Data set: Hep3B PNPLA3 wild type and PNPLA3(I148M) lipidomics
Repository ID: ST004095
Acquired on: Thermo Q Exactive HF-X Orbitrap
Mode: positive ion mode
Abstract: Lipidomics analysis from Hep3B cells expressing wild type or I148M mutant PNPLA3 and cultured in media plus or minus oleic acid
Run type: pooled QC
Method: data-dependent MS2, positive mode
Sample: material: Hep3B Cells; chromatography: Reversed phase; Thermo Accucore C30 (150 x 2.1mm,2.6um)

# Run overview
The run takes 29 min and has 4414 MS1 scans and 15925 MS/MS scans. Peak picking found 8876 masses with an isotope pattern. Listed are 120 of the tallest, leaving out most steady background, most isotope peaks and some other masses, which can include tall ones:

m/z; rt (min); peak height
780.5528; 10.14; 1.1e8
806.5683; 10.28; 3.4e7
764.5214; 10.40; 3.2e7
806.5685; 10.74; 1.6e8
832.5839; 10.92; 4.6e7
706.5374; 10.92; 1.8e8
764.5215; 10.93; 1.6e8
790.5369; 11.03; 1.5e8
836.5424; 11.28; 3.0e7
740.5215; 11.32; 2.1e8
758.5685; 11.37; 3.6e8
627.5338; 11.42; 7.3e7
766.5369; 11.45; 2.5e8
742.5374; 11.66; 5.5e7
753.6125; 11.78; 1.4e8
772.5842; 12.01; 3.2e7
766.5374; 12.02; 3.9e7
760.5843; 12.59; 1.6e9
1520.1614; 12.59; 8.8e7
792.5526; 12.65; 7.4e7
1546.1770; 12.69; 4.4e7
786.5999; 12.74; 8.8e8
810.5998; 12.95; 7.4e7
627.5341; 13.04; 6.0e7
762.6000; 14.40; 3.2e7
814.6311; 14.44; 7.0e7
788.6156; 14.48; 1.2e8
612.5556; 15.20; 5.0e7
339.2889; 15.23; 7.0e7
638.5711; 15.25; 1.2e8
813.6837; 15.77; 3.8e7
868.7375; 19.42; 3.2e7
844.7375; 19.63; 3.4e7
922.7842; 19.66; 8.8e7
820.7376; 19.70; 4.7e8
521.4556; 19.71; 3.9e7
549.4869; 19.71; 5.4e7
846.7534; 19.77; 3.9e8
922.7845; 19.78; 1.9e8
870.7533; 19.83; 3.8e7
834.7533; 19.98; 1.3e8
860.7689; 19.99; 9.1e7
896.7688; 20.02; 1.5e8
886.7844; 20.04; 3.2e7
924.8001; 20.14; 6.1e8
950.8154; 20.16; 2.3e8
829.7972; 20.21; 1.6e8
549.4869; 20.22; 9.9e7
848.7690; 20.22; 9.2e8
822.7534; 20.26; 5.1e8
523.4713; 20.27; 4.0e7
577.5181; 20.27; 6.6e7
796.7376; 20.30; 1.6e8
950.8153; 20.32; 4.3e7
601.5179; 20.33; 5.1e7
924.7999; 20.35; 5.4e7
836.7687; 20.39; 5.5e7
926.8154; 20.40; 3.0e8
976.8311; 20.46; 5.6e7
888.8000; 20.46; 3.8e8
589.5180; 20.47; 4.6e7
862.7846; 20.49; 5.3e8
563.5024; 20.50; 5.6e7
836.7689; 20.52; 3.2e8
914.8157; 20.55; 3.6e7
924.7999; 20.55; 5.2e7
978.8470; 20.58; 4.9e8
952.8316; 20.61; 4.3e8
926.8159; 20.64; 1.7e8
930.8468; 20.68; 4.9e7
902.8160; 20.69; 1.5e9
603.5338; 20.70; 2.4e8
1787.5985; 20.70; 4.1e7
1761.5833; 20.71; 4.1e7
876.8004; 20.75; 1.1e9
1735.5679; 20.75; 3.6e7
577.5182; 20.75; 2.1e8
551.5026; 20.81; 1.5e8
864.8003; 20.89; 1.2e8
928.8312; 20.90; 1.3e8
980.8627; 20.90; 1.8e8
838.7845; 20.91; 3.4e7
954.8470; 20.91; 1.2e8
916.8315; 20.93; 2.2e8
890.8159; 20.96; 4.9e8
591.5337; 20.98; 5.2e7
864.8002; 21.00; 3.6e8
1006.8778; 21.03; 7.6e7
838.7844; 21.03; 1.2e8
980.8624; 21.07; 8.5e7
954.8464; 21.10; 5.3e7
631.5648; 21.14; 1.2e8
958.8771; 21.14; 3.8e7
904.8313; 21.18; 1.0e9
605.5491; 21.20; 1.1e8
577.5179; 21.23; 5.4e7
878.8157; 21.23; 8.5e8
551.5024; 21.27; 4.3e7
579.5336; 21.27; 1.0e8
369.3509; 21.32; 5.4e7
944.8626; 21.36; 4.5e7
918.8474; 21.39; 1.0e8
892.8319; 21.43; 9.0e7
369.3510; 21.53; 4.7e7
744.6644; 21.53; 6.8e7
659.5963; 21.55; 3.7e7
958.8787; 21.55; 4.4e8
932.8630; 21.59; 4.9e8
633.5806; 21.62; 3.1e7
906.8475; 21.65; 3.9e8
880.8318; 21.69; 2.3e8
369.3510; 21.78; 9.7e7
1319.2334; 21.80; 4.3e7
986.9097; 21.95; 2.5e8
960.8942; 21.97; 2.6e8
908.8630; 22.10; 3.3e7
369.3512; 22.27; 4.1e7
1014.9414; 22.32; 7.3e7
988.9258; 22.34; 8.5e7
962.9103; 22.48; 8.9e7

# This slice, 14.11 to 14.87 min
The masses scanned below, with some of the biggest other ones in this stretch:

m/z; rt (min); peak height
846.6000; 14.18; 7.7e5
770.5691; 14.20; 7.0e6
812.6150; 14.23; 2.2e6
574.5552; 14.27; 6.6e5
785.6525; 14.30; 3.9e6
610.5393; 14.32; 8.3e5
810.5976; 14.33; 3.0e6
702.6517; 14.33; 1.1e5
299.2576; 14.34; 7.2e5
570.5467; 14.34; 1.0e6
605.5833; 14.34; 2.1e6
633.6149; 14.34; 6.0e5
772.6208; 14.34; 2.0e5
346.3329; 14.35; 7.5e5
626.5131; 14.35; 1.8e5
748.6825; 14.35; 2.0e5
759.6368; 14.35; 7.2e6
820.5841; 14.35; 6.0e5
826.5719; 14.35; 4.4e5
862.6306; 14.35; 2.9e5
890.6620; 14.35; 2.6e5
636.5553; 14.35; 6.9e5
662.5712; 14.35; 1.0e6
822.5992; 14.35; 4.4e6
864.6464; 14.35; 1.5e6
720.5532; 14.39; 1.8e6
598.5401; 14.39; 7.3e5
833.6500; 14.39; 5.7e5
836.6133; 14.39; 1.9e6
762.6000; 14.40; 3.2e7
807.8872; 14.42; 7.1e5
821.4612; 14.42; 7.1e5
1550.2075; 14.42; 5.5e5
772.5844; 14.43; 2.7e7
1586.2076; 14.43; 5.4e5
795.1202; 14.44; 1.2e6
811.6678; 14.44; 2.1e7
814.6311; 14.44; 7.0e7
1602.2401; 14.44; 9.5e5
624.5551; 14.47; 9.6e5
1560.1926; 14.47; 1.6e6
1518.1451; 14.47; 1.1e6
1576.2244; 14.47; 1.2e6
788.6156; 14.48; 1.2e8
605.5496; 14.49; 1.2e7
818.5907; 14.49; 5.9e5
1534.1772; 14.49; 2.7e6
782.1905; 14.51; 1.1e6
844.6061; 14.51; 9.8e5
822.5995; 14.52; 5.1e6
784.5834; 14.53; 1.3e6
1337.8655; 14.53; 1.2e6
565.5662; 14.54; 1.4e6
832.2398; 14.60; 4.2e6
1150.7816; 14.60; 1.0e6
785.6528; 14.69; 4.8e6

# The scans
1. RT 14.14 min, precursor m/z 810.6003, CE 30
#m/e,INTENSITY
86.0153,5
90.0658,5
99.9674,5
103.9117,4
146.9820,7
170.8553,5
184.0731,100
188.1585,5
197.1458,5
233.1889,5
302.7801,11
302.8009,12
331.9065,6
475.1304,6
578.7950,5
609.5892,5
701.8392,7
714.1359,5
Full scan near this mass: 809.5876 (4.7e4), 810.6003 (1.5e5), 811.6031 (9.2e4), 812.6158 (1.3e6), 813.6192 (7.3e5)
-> Ion C46H85NO8P+, likely [M+H]+ of C46H84NO8P; structure open. Confidence 0.88.
Assigned peaks: m/z 184.0731 C5H15NO4P+

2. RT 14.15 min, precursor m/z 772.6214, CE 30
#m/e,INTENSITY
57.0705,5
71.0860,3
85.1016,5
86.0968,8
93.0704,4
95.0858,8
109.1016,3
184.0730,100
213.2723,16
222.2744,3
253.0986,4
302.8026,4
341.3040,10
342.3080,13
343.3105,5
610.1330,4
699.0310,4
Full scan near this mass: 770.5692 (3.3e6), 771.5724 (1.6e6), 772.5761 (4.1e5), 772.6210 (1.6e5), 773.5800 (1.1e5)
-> Ion C44H87NO7P+, likely [M+H]+ of C44H86NO7P; structure open. Confidence 0.90. Likely class: Glycerophospholipids. The spectrum may be mixed.
Assigned peaks: m/z 57.0705 C4H9+ | m/z 85.1016 C6H13+ | m/z 86.0968 C5H12N+ | m/z 95.0858 C7H11+ | m/z 184.0730 C5H15NO4P+

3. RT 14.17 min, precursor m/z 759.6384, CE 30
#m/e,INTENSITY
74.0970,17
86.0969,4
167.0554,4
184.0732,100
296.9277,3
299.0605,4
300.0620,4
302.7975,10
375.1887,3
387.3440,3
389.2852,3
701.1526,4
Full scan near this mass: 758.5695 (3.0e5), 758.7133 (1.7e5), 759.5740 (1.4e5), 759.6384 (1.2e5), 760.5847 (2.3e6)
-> Lipid SM 38:1;O2 (C43H87N2O6P, [M+H]+); chains and positions are not fixed. Confidence 0.93.
Assigned peaks: m/z 74.0970 C4H12N+ | m/z 86.0969 C5H12N+ | m/z 184.0732 C5H15NO4P+

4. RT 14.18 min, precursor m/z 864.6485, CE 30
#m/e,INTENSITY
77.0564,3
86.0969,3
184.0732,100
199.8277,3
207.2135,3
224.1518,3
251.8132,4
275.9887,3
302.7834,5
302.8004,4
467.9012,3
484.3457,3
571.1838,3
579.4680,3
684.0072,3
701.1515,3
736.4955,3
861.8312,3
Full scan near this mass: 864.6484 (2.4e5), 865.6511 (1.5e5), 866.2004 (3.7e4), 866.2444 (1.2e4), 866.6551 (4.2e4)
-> PC 42:5, C50H90NO8P, [M+H]+; phosphatidylcholine by its class-specific fragments.
Assigned peaks: m/z 184.0732 C5H15NO4P+

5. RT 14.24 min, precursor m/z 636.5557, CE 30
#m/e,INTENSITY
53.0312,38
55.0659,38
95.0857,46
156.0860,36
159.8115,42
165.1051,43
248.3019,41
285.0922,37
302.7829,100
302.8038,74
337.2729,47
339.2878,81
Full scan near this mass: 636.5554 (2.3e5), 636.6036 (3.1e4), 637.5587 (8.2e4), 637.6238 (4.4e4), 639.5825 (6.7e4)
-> Best ion formula, uncertain: C39H74NO5+. Some main peaks are unassigned, so the spectrum may be mixed.

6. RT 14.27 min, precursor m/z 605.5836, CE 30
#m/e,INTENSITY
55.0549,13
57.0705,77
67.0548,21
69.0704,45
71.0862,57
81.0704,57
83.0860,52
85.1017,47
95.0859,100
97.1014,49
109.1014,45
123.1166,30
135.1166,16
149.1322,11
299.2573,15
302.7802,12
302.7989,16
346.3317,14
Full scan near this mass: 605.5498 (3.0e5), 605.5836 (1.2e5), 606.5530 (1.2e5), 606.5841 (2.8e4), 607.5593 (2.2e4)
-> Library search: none. No formula scored well. The spectrum may be mixed.

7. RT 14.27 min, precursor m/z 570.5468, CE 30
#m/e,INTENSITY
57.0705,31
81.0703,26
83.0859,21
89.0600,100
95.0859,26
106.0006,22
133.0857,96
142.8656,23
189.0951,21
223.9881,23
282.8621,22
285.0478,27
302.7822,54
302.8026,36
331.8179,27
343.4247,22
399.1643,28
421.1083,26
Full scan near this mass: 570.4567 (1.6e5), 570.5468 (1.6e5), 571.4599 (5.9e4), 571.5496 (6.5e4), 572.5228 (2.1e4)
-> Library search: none. No formula scored well. The spectrum may be mixed.

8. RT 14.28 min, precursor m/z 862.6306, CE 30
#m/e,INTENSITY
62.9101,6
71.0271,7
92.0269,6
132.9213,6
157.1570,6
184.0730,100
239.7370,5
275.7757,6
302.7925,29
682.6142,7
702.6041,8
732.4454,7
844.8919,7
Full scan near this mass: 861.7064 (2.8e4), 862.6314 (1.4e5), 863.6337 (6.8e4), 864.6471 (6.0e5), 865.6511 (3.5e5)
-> Fragments are those of a phosphatidylcholine. Mass fits PC 42:6, C50H88NO8P, as [M+H]+.
Assigned peaks: m/z 184.0730 C5H15NO4P+ | m/z 682.6142 C45H80NO3+ | m/z 702.6041 C44H80NO5+

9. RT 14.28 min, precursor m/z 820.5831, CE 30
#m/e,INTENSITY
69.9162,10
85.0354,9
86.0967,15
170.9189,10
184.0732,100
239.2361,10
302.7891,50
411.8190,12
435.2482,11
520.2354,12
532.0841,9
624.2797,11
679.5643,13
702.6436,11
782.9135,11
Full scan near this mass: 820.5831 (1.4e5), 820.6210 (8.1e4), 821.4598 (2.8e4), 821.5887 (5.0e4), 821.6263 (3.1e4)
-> Ion formula C47H83NO8P+; adduct and structure open.

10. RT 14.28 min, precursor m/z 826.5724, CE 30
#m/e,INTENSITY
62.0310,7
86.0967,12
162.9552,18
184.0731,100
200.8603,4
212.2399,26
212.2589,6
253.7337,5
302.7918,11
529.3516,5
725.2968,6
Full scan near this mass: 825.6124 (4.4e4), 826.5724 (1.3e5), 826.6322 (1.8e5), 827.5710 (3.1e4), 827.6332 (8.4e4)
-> Tentatively the lipid PC 36:1 (C44H86NO8P, [M+K]+). Another ion of the same compound would help confirm this. Confidence 0.66. The spectrum may be mixed.
Assigned peaks: m/z 86.0967 C5H12N+ | m/z 162.9552 C2H5KO4P+

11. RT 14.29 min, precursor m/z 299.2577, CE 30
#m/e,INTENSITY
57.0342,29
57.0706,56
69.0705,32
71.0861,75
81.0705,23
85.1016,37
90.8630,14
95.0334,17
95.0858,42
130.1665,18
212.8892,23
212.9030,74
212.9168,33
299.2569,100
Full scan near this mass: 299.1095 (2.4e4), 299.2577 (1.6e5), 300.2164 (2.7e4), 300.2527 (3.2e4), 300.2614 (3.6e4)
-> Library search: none. No formula scored well.

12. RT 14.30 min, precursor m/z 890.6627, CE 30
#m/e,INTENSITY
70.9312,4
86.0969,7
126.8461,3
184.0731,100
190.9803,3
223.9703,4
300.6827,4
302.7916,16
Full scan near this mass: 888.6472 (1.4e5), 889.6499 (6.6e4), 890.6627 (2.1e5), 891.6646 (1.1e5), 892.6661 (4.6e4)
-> phosphatidylcholine; PC 44:6; C52H92NO8P; [M+H]+.
Assigned peaks: m/z 86.0969 C5H12N+ | m/z 184.0731 C5H15NO4P+

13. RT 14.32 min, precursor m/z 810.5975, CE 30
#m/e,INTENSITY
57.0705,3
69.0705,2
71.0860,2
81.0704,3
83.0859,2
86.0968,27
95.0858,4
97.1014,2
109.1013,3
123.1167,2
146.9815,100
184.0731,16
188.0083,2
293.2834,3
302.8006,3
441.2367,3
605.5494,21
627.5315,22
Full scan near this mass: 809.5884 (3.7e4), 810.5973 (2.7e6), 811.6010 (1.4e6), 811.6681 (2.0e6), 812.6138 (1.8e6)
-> Comes out with scan 10, and together they fit one molecule, C44H86NO8P, as [M+K]+ there and [M+Na]+ here. Lipid PC 36:1 (C44H86NO8P, [M+Na]+); chains and positions are not fixed. Another ion of the same compound would help confirm this. Confidence 0.92.
Assigned peaks: m/z 86.0968 C5H12N+ | m/z 95.0858 C7H11+ | m/z 146.9815 C2H5NaO4P+ | m/z 605.5494 C37H74NaO4+

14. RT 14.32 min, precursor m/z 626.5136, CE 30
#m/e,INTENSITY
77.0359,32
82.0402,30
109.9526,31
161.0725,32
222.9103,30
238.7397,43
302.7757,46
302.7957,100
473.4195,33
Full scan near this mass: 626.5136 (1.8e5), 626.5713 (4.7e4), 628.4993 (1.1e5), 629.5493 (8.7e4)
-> Reads as inorganic or metal-containing ion. Confidence 0.65.

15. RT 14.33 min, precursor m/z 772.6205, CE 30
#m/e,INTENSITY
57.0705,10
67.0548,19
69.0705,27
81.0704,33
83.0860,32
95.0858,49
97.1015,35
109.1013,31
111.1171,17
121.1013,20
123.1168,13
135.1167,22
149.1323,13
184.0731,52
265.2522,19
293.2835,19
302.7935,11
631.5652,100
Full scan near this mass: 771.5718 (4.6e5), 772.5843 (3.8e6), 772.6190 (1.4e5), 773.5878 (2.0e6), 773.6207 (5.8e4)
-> Ion formula C44H87NO7P+; adduct and structure open. A better scan would help confirm this. Confidence 0.93. The spectrum may be mixed.
Assigned peaks: m/z 57.0705 C4H9+ | m/z 67.0548 C5H7+ | m/z 69.0705 C5H9+ | m/z 81.0704 C6H9+ | m/z 83.0860 C6H11+ | m/z 95.0858 C7H11+ | m/z 97.1015 C7H13+ | m/z 109.1013 C8H13+ | m/z 111.1171 C8H15+ | m/z 121.1013 C9H13+ | m/z 123.1168 C9H15+ | m/z 135.1167 C10H15+ | m/z 149.1323 C11H17+ | m/z 184.0731 C5H15NO4P+

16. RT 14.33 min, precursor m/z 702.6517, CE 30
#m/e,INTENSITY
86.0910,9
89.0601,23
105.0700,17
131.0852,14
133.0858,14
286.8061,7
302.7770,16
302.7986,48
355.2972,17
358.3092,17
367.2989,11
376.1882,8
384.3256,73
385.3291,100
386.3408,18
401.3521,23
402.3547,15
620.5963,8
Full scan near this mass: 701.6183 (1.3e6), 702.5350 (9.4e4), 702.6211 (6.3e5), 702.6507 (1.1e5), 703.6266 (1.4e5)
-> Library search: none. No formula scored well. The spectrum may be mixed.

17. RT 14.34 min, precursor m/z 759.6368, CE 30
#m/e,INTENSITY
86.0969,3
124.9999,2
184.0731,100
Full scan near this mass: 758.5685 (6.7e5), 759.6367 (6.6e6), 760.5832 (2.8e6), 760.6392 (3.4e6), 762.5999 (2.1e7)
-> Lipid SM 38:1;O2 (C43H87N2O6P, [M+H]+); chains and positions are not fixed. Confidence 0.93.
Assigned peaks: m/z 184.0731 C5H15NO4P+

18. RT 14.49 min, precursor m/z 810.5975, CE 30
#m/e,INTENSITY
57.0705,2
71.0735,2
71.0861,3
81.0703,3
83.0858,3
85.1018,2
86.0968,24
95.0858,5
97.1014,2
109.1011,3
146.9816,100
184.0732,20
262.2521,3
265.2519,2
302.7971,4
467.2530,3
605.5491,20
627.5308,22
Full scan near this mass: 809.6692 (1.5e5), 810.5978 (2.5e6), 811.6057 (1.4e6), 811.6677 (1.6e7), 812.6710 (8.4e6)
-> This mass peaks at the same time as that of scan 10, and together they fit one molecule, C44H86NO8P, as [M+K]+ there and [M+Na]+ here. Lipid PC 36:1 (C44H86NO8P, [M+Na]+); chains and positions are not fixed. Another ion of the same compound would help confirm this. Confidence 0.92.
Assigned peaks: m/z 86.0968 C5H12N+ | m/z 95.0858 C7H11+ | m/z 146.9816 C2H5NaO4P+ | m/z 605.5491 C37H74NaO4+

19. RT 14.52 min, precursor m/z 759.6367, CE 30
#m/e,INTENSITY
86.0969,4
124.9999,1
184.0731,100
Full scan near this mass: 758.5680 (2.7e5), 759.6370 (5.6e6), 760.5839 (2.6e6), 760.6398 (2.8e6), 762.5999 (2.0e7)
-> Lipid SM 38:1;O2 (C43H87N2O6P, [M+H]+); chains and positions are not fixed. Confidence 0.93.
Assigned peaks: m/z 184.0731 C5H15NO4P+

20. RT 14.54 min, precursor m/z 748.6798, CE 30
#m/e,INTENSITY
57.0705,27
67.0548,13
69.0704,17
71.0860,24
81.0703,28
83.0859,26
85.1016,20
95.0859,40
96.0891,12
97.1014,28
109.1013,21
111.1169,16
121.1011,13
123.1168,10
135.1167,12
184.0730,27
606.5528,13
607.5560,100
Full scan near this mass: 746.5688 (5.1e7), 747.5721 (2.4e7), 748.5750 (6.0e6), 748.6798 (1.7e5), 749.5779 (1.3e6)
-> Best ion formula, uncertain: C47H90NO5+. Confidence 0.54. The spectrum may be mixed.
Assigned peaks: m/z 57.0705 C4H9+ | m/z 67.0548 C5H7+ | m/z 69.0704 C5H9+ | m/z 71.0860 C5H11+ | m/z 81.0703 C6H9+ | m/z 83.0859 C6H11+ | m/z 85.1016 C6H13+ | m/z 95.0859 C7H11+ | m/z 97.1014 C7H13+ | m/z 109.1013 C8H13+ | m/z 111.1169 C8H15+ | m/z 121.1011 C9H13+ | m/z 123.1168 C9H15+ | m/z 135.1167 C10H15+

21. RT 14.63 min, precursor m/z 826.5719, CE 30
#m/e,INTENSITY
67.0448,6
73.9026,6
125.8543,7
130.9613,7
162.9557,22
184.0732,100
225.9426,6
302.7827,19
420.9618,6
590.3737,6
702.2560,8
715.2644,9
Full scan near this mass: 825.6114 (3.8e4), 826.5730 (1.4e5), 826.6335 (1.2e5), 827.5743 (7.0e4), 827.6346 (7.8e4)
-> This mass peaks at the same time as that of scan 13, and the two masses fit one molecule, C44H86NO8P, as [M+Na]+ there and [M+K]+ here. Likely the lipid PC 36:1 (C44H86NO8P, [M+K]+). Another ion of the same compound would help confirm this. Confidence 0.87. The spectrum may be mixed.
Assigned peaks: m/z 162.9557 C2H5KO4P+

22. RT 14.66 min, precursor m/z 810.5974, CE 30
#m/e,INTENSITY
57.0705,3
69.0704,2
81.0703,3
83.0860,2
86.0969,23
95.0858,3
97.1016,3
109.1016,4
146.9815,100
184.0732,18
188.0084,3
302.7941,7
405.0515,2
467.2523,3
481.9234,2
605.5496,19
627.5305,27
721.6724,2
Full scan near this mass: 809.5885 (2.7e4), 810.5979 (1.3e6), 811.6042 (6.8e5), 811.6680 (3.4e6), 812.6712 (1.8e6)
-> This mass peaks at the same time as that of scan 10, and the two masses fit one molecule, C44H86NO8P, as [M+K]+ there and [M+Na]+ here. Lipid PC 36:1 (C44H86NO8P, [M+Na]+); chains and positions are not fixed. Another ion of the same compound would help confirm this. Confidence 0.92.
Assigned peaks: m/z 86.0969 C5H12N+ | m/z 146.9815 C2H5NaO4P+ | m/z 605.5496 C37H74NaO4+

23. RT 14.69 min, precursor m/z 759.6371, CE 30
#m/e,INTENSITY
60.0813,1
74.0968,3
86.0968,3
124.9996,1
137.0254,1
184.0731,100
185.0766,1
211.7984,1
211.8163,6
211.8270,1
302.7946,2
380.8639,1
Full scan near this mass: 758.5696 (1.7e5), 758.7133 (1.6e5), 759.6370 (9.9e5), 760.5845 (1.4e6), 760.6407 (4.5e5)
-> Fragments are those of a sphingomyelin. Mass fits SM 38:1;O2, C43H87N2O6P, as [M+H]+.
Assigned peaks: m/z 184.0731 C5H15NO4P+

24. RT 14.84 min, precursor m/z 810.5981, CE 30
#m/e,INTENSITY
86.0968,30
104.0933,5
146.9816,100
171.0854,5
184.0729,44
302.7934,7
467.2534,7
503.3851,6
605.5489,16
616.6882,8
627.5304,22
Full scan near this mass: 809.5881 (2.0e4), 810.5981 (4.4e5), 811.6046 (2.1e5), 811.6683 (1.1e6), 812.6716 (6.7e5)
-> This mass peaks at the same time as that of scan 10, and the two masses fit one molecule, C44H86NO8P, as [M+K]+ there and [M+Na]+ here. From this scan alone: Ion formula C46H85NO8P+; adduct and structure open. A better scan would help confirm this.

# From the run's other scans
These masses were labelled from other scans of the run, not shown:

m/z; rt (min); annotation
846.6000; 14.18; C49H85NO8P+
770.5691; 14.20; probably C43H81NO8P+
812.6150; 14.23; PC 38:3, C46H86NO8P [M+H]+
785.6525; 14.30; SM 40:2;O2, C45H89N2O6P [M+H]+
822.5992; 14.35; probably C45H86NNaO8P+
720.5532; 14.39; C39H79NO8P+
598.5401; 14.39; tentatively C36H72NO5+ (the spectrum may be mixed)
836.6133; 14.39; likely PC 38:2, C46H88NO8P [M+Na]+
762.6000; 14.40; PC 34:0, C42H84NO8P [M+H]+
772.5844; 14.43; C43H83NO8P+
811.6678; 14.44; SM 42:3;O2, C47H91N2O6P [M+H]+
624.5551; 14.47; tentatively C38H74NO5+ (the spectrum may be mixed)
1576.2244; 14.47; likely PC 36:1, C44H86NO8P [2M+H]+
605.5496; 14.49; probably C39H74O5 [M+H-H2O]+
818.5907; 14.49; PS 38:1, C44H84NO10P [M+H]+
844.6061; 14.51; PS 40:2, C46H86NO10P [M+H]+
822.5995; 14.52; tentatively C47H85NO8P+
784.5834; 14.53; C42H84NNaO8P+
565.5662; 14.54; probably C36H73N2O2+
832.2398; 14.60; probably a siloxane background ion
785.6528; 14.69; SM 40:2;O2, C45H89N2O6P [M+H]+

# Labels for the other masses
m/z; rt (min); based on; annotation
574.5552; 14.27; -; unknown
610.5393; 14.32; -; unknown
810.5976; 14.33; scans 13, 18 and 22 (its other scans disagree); likely PC 36:1, C44H86NO8P [M+Na]+
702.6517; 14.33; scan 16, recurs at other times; unknown (perhaps background, or a peak's tail)
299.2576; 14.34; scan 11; unknown
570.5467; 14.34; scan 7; unknown
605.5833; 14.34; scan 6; unknown
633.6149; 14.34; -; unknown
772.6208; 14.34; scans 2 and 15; probably C44H86NO7P [M+H]+ (the spectrum may be mixed)
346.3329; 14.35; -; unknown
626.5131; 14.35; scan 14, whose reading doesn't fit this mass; unknown
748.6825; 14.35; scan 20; tentatively C47H90NO5+ (the spectrum may be mixed)
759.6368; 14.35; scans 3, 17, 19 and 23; SM 38:1;O2, C43H87N2O6P [M+H]+
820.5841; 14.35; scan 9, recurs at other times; probably C47H83NO8P+ (perhaps background, or a peak's tail)
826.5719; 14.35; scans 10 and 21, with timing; probably [M+K]+ of the molecule that gives 810.5976 (likely PC 36:1)
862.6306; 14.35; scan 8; PC 42:6, C50H88NO8P [M+H]+
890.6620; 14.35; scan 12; PC 44:6, C52H92NO8P [M+H]+
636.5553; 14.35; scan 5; tentatively C39H74NO5+ (the spectrum may be mixed)
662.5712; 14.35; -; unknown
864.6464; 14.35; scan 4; PC 42:5, C50H90NO8P [M+H]+
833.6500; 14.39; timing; probably [M+Na]+ of the molecule that gives 811.6678 (SM 42:3;O2)
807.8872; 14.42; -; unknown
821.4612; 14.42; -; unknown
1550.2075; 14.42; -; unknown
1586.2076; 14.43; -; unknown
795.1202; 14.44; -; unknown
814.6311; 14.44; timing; probably [M+H]+ of the molecule that gives 836.6133 (likely PC 38:2)
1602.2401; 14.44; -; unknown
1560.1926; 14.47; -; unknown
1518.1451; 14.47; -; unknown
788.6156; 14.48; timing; probably [M+H]+ of the molecule that gives 1576.2244 (likely PC 36:1)
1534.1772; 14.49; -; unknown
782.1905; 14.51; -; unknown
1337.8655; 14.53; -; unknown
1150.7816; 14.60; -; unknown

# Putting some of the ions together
- At 14.33 min, 2 masses probably come from one molecule, likely PC 36:1 (C44H86NO8P): 810.5976 [M+Na]+ and 826.5719 [M+K]+.
- At 14.39 min, 2 masses probably come from one molecule, likely PC 38:2 (C46H88NO8P): 836.6133 [M+Na]+ and 814.6311 [M+H]+.
- At 14.44 min, 2 masses probably come from one molecule, SM 42:3;O2 (C47H91N2O6P): 811.6678 [M+H]+ and 833.6500 [M+Na]+.
- At 14.47 min, 2 masses probably come from one molecule, likely PC 36:1 (C44H86NO8P): 1576.2244 [2M+H]+ and 788.6156 [M+H]+.